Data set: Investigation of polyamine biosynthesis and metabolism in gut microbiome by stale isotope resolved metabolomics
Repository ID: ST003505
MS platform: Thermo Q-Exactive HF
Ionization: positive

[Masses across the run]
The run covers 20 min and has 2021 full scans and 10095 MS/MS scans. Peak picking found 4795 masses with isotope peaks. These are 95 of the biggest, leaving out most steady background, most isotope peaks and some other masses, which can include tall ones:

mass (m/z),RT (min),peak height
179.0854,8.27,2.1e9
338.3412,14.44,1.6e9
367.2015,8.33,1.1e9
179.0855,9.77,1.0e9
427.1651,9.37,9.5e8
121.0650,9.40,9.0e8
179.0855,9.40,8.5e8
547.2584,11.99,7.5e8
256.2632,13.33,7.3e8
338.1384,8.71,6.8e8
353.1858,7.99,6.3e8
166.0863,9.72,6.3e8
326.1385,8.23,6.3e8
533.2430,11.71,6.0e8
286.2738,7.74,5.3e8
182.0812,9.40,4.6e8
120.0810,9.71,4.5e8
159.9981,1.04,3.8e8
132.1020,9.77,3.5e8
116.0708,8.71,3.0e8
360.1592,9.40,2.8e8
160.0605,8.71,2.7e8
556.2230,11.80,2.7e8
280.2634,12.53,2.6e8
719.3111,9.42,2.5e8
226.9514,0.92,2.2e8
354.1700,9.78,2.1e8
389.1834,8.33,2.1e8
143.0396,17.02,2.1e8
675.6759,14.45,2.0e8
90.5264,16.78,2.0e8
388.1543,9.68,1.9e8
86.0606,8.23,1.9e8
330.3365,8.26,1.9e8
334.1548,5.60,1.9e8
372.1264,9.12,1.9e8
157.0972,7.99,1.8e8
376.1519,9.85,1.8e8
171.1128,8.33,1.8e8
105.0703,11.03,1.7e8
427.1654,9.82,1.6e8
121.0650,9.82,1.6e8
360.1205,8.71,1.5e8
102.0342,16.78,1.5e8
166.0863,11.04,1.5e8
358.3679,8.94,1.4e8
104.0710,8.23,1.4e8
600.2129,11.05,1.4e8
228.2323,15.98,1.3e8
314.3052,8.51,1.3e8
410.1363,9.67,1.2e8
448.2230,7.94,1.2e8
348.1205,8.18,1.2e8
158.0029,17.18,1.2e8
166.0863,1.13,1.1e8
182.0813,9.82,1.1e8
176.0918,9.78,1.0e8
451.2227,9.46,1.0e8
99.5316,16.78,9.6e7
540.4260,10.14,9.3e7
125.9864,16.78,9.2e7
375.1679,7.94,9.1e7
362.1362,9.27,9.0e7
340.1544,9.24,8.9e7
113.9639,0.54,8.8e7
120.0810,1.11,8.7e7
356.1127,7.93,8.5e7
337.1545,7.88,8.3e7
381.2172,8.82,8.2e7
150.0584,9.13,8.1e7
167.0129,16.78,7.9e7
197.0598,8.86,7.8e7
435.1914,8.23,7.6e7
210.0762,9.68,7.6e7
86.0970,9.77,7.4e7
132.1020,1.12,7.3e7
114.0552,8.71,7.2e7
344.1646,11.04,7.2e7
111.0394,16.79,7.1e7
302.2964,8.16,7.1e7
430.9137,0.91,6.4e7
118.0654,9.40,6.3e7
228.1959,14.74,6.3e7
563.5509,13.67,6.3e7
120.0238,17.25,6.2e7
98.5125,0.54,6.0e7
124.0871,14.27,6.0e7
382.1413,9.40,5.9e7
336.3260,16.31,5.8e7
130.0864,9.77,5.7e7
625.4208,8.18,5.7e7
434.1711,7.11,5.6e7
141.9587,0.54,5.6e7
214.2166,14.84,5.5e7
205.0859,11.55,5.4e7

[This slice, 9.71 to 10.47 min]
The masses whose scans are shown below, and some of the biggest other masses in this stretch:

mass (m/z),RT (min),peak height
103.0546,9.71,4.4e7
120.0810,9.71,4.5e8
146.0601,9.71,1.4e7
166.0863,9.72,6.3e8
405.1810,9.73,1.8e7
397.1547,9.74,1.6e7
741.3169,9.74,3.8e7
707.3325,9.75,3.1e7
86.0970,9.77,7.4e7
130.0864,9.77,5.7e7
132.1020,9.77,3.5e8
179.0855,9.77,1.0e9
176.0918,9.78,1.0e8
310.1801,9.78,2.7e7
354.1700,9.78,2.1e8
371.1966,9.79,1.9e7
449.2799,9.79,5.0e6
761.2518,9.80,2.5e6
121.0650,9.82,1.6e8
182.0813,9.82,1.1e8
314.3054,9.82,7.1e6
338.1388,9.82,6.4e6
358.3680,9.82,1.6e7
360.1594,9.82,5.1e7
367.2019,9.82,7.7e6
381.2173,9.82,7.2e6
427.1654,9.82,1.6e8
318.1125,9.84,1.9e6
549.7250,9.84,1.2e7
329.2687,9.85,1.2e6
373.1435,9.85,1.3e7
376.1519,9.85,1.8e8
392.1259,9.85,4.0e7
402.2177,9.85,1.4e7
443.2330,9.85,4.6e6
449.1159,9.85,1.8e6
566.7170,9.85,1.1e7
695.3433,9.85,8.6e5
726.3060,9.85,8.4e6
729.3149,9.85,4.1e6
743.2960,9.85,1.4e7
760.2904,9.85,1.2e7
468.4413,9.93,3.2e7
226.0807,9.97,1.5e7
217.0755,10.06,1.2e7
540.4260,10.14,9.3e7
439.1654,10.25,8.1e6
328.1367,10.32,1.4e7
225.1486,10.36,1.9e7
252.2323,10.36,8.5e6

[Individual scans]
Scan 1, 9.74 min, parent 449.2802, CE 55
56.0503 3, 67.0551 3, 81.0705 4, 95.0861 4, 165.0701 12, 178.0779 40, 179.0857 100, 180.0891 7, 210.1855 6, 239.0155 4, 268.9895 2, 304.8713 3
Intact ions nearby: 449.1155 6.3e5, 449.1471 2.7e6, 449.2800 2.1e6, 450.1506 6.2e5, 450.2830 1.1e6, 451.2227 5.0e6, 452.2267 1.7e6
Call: C28H37N2O3+; most likely C28H36N2O3 as [M+H]+. No structure assigned. Estimated probability 0.74. The spectrum may be mixed.
Annotated peaks: 210.1855: C13H24NO+; 179.0857: C14H11+; 178.0779: C14H10+•; 165.0701: C13H9+

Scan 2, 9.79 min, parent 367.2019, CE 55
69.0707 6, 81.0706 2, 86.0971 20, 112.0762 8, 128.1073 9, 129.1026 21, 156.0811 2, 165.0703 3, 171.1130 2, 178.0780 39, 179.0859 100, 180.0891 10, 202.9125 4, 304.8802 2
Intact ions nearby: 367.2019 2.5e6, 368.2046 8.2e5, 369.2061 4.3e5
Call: C22H27N2O3+; most likely C22H26N2O3 as [M+H]+. No structure assigned. Estimated probability 0.99. Likely class: Fluorenes.
Annotated peaks: 179.0859: C14H11+; 178.0780: C14H10+•; 129.1026: C6H13N2O+; 128.1073: C7H14NO+; 112.0762: C6H10NO+; 86.0971: C5H12N+; 69.0707: C5H9+
Candidates for C22H26N2O3 [M+H]+, with the chance of each: CC(=O)NCCCCCNC(=O)OCC1c2ccccc2-c2ccccc21 (in silico): 0.22; other: 0.78

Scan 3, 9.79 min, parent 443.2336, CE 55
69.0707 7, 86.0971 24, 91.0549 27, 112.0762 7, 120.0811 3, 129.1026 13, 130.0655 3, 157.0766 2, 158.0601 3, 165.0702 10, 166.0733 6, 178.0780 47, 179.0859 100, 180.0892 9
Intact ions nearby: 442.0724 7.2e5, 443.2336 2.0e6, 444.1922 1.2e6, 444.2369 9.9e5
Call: Best ion formula, uncertain: C28H31N2O3+. Estimated probability 0.85. Likely class: Fluorenes.
Annotated peaks: 179.0859: C14H11+; 178.0780: C14H10+•; 165.0702: C13H9+; 129.1026: C6H13N2O+; 112.0762: C6H10NO+; 91.0549: C7H7+; 86.0971: C5H12N+; 69.0707: C5H9+

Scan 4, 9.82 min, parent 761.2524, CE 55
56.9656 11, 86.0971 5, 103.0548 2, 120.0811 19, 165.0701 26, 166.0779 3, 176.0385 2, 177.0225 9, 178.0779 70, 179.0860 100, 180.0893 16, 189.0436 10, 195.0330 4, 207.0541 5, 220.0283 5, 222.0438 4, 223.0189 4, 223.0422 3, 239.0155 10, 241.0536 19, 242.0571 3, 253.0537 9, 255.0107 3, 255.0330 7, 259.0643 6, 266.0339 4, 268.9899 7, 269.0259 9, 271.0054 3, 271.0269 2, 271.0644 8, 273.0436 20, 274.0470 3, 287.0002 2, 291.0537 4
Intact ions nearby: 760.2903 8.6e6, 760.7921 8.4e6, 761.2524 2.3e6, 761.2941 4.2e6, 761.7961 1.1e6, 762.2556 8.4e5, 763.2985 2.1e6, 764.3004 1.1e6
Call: By mass alone: 120.0811 C8H10N+, 86.0971 C5H12N+. No confident formula. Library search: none. The spectrum may be mixed.

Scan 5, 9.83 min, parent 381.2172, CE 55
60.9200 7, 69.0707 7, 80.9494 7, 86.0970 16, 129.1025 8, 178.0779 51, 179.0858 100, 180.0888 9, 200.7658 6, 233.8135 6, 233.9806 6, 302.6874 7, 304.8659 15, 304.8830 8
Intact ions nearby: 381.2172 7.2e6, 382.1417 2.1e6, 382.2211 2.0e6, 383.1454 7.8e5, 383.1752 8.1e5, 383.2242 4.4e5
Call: C23H29N2O3+; most likely C23H28N2O3 as [M+H]+. No structure assigned. Estimated probability 0.91. Likely class: Fluorenes.
Annotated peaks: 179.0858: C14H11+; 178.0779: C14H10+•; 129.1025: C6H13N2O+; 86.0970: C5H12N+; 69.0707: C5H9+
Candidates for C23H28N2O3 [M+H]+, with the chance of each: CCC(=O)NCCCCCNC(=O)OCC1c2ccccc2-c2ccccc21 (in silico): 0.21; other: 0.79

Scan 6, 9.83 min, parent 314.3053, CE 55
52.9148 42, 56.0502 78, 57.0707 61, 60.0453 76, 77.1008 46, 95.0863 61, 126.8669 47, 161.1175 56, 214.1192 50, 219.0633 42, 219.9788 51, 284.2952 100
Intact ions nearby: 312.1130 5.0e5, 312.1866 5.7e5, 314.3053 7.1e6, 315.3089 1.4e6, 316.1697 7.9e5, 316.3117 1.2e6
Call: The ion is C19H40NO2+. Estimated probability 0.94.
Annotated peaks: 284.2952: C18H38NO+; 95.0863: C7H11+; 60.0453: C2H6NO+; 57.0707: C4H9+; 56.0502: C3H6N+
Candidates for C19H39NO2 [M+H]+, with the chance of each: N-(hydroxymethyl)octadecanamide, CCCCCCCCCCCCCCCCCC(=O)NCO: 0.11; 4-pentadecyl-1,3-dioxan-5-amine, CCCCCCCCCCCCCCCC1OCOCC1N: 0.05; other: 0.84

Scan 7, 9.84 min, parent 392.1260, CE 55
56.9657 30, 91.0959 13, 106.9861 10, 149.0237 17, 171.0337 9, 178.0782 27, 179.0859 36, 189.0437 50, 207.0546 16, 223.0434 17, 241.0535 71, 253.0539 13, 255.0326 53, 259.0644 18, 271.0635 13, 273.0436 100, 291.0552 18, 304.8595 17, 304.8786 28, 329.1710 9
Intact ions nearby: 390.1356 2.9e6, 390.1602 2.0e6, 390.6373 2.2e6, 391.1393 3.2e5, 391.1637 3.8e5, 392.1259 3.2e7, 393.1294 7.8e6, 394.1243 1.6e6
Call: Best ion formula, uncertain: C21H23KNO4+. Some main peaks are unassigned, so the spectrum may be mixed.

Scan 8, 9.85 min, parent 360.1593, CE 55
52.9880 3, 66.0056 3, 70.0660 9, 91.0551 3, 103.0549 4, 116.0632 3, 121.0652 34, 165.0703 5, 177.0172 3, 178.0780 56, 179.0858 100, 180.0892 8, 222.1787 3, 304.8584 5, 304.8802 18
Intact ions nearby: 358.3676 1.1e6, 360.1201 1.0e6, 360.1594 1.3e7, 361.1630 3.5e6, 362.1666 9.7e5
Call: The ion is C23H22NO3+. Estimated probability 0.96. Likely class: Fluorenes.
Annotated peaks: 179.0858: C14H11+; 178.0780: C14H10+•; 165.0703: C13H9+; 121.0652: C8H9O+; 70.0660: C4H8N+

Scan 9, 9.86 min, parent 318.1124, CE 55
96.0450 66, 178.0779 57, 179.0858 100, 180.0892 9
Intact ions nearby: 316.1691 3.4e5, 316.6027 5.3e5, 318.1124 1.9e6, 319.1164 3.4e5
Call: C20H16NO3+; most likely C20H15NO3 as [M+H]+. No structure assigned. Estimated probability 0.90. Likely class: Fluorenes.
Annotated peaks: 179.0858: C14H11+; 178.0779: C14H10+•; 96.0450: C5H6NO+

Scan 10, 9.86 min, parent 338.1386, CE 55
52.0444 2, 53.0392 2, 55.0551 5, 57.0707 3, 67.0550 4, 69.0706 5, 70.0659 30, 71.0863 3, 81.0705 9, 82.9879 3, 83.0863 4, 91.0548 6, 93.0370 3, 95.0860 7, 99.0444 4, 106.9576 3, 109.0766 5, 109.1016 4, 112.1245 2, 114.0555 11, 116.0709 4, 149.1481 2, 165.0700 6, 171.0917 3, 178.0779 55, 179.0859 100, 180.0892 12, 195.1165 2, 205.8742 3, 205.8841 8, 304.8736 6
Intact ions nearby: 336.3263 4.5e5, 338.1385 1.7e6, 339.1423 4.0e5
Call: The ion is C20H20NO4+. Estimated probability 1.00. Likely class: Fluorenes.
Annotated peaks: 179.0859: C14H11+; 178.0779: C14H10+•; 165.0700: C13H9+; 114.0555: C5H8NO2+; 99.0444: C5H7O2+; 95.0860: C7H11+; 91.0548: C7H7+; 81.0705: C6H9+; 70.0659: C4H8N+; 69.0706: C5H9+; 67.0550: C5H7+; 55.0551: C4H7+

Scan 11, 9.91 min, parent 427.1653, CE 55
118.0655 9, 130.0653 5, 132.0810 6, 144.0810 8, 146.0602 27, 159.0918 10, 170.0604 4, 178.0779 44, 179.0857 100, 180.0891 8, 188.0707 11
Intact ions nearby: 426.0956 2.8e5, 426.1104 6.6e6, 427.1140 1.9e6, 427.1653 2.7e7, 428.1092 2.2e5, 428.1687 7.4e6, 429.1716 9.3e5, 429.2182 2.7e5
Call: C26H22N2O4, seen as [M+H]+; assigned to O=C(NC(Cc1c[nH]c2ccccc12)C(=O)O)OCC1c2ccccc2-c2ccccc21. Estimated probability 0.90. Likely class: Fluorenes.
Annotated peaks: 188.0707: C11H10NO2+ (*C(Cc1c[nH]c2ccccc12)C(=O)O); 179.0857: C14H11+ (*CC1c2ccccc2-c2ccccc21); 178.0779: C14H10+•; 170.0604: C11H8NO+; 159.0918: C10H11N2+ tryptophan immonium; 146.0602: C9H8NO+; 144.0810: C10H10N+; 132.0810: C9H10N+ (*Cc1c[nH]c2ccccc12); 130.0653: C9H8N+ indolylmethyl (quinolinium); 118.0655: C8H8N+ (*c1c[nH]c2ccccc12)
Candidates for C26H22N2O4 [M+H]+, with the chance of each: O=C(NC(Cc1c[nH]c2ccccc12)C(=O)O)OCC1c2ccccc2-c2ccccc21: 0.90; other: 0.10

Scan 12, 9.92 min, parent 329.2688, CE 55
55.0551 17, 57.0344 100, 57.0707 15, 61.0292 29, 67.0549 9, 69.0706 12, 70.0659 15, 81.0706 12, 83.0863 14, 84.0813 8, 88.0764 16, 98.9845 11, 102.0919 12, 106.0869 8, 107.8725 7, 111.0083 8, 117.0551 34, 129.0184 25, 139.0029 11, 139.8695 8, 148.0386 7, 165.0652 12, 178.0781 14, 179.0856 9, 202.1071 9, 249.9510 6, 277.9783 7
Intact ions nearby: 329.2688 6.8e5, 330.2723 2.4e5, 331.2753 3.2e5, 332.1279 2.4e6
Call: By mass alone: 117.0551 C5H9O3+, 111.0083 C5H3O3+, 106.0869 C4H12NO2+, 102.0919 C5H12NO+, 88.0764 C4H10NO+, 84.0813 C5H10N+, 83.0863 C6H11+, 81.0706 C6H9+, 70.0659 C4H8N+, 69.0706 C5H9+, 67.0549 C5H7+. No confident formula. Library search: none.

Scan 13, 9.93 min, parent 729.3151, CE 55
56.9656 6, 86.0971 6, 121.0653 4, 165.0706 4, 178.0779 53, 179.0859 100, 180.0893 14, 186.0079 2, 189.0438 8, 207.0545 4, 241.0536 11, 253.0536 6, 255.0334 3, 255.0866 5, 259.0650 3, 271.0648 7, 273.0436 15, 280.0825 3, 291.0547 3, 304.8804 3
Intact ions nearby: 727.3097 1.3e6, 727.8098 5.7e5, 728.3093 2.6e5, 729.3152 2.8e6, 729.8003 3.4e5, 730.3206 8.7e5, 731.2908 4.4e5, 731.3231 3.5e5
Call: Best ion formula, uncertain: C42H46N2NaO8+. Another ion of the same compound would help confirm this. Estimated probability 0.81.
Annotated peaks: 255.0866: C12H15O6+; 189.0438: C11H6N2Na+; 179.0859: C14H11+; 178.0779: C14H10+•; 121.0653: C8H9O+; 86.0971: C5H12N+

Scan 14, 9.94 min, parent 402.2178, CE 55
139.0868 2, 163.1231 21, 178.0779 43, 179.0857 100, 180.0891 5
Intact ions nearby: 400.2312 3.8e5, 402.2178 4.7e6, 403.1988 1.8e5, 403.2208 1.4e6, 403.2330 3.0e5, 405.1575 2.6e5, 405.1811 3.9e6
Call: Best ion formula, uncertain: C25H28N3O2+. Estimated probability 0.66. Likely class: Fluorenes.
Annotated peaks: 179.0857: C14H11+; 178.0779: C14H10+•; 163.1231: C10H15N2+

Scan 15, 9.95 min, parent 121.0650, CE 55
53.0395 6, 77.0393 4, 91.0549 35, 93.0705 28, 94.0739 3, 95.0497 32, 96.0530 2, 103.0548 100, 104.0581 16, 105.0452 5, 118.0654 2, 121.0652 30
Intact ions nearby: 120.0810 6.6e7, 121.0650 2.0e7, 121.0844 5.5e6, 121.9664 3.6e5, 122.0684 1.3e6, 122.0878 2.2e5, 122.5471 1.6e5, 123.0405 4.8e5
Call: The ion is C8H9O+. Possibly formed in the source. Estimated probability 1.00.
Annotated peaks: 121.0652: C8H9O+ precursor; 103.0548: C8H7+; 95.0497: C6H7O+; 93.0705: C7H9+; 91.0549: C7H7+; 53.0395: C4H5+

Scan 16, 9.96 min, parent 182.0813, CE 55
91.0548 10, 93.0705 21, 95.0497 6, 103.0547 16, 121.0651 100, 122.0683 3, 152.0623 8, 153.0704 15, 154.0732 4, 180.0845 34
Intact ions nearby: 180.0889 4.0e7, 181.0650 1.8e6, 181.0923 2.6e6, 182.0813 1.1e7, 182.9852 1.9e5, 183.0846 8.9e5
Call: The ion is C9H12NO3+. Estimated probability 0.94.
Annotated peaks: 121.0651: C8H9O+; 103.0547: C8H7+; 95.0497: C6H7O+; 93.0705: C7H9+; 91.0548: C7H7+

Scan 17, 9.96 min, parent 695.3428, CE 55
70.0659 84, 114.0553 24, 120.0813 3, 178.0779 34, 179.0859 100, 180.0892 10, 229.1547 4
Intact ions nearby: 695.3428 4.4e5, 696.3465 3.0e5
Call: Formula C33H43FN10O6 ([M+H]+), rings plus double bonds: 17. No structure assigned.
Annotated peaks: 179.0859: C14H11+; 178.0779: C9H9FN3+; 114.0553: C5H8NO2+; 70.0659: C4H8N+

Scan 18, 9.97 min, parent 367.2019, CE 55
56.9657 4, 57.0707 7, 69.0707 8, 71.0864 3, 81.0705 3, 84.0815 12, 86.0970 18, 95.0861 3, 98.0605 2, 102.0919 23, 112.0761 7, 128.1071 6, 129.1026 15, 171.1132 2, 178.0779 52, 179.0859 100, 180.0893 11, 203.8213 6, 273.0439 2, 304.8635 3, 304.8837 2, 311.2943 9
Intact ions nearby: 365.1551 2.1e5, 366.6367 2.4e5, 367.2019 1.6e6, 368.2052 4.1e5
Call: C22H27N2O3+; most likely C22H26N2O3 as [M+H]+. No structure assigned. Estimated probability 0.95. Likely class: Fluorenes.
Annotated peaks: 179.0859: C14H11+; 178.0779: C14H10+•; 129.1026: C6H13N2O+; 128.1071: C7H14NO+; 112.0761: C6H10NO+; 102.0919: C5H12NO+; 86.0970: C5H12N+; 84.0815: C5H10N+; 69.0707: C5H9+; 57.0707: C4H9+
Candidates for C22H26N2O3 [M+H]+, with the chance of each: CC(=O)NCCCCCNC(=O)OCC1c2ccccc2-c2ccccc21 (in silico): 0.22; other: 0.78

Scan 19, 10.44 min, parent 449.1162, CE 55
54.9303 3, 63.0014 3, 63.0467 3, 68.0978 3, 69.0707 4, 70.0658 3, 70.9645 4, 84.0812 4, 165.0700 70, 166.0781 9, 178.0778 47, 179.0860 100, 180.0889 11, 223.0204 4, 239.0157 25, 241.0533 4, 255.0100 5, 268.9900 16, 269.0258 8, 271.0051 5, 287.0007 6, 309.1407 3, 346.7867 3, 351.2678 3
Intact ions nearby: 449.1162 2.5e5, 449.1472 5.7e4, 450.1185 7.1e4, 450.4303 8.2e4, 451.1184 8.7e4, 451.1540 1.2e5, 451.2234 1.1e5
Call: No confident formula. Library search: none.

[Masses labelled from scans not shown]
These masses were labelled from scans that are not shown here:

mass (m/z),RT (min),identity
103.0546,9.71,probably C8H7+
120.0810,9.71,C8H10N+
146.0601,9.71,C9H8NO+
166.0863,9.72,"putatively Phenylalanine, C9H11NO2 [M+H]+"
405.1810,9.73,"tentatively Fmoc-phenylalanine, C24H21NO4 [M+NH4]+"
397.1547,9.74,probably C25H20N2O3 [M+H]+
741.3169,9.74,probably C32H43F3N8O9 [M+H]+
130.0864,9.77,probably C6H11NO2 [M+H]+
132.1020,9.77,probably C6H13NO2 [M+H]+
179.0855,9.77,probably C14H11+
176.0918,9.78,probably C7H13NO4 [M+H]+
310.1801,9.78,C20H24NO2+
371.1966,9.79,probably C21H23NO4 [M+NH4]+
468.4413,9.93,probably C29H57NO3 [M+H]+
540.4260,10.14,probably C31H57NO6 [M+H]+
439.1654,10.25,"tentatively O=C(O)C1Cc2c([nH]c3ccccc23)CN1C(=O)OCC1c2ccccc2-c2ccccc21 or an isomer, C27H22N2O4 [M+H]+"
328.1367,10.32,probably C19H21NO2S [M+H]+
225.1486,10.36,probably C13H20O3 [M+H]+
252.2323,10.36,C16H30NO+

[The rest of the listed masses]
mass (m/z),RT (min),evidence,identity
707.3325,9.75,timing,probably [2M+H]+ of the molecule that gives 371.1966 (C21H23NO4)
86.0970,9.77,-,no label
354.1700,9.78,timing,probably [M+H]+ of the molecule that gives 371.1966 (C21H23NO4)
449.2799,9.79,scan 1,probably C28H36N2O3 [M+H]+ (the spectrum may be mixed)
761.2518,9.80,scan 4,no label
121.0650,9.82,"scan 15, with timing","C8H9O+, probably an in-source fragment of the molecule that gives 182.0813 (C9H12NO3+)"
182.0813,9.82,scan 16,C9H12NO3+
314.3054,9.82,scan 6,C19H40NO2+
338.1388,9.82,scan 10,C20H20NO4+
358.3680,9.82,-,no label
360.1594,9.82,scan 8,C23H22NO3+
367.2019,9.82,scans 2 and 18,probably C22H26N2O3 [M+H]+
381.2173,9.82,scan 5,probably C23H28N2O3 [M+H]+
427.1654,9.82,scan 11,"O=C(NC(Cc1c[nH]c2ccccc12)C(=O)O)OCC1c2ccccc2-c2ccccc21, C26H22N2O4 [M+H]+"
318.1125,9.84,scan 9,probably C20H15NO3 [M+H]+
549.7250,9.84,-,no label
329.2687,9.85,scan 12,no label
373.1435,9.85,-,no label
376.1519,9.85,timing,probably [M+Na]+ of the molecule that gives 371.1966 (C21H23NO4)
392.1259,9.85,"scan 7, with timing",probably [M+K]+ of the molecule that gives 371.1966 (C21H23NO4)
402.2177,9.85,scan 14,tentatively C25H28N3O2+
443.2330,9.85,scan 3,tentatively C28H31N2O3+
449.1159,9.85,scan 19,no label
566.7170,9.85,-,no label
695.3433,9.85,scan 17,probably C33H43FN10O6 [M+H]+
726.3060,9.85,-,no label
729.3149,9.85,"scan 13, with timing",probably [2M+Na]+ of the molecule that gives 371.1966 (C21H23NO4)
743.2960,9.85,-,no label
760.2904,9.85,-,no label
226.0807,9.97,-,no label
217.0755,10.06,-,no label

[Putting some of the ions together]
- At 9.79 min, 6 masses probably come from one molecule, C21H23NO4: 371.1966 [M+NH4]+, 354.1700 [M+H]+, 376.1519 [M+Na]+, 392.1259 [M+K]+, 707.3325 [2M+H]+ and 729.3149 [2M+Na]+.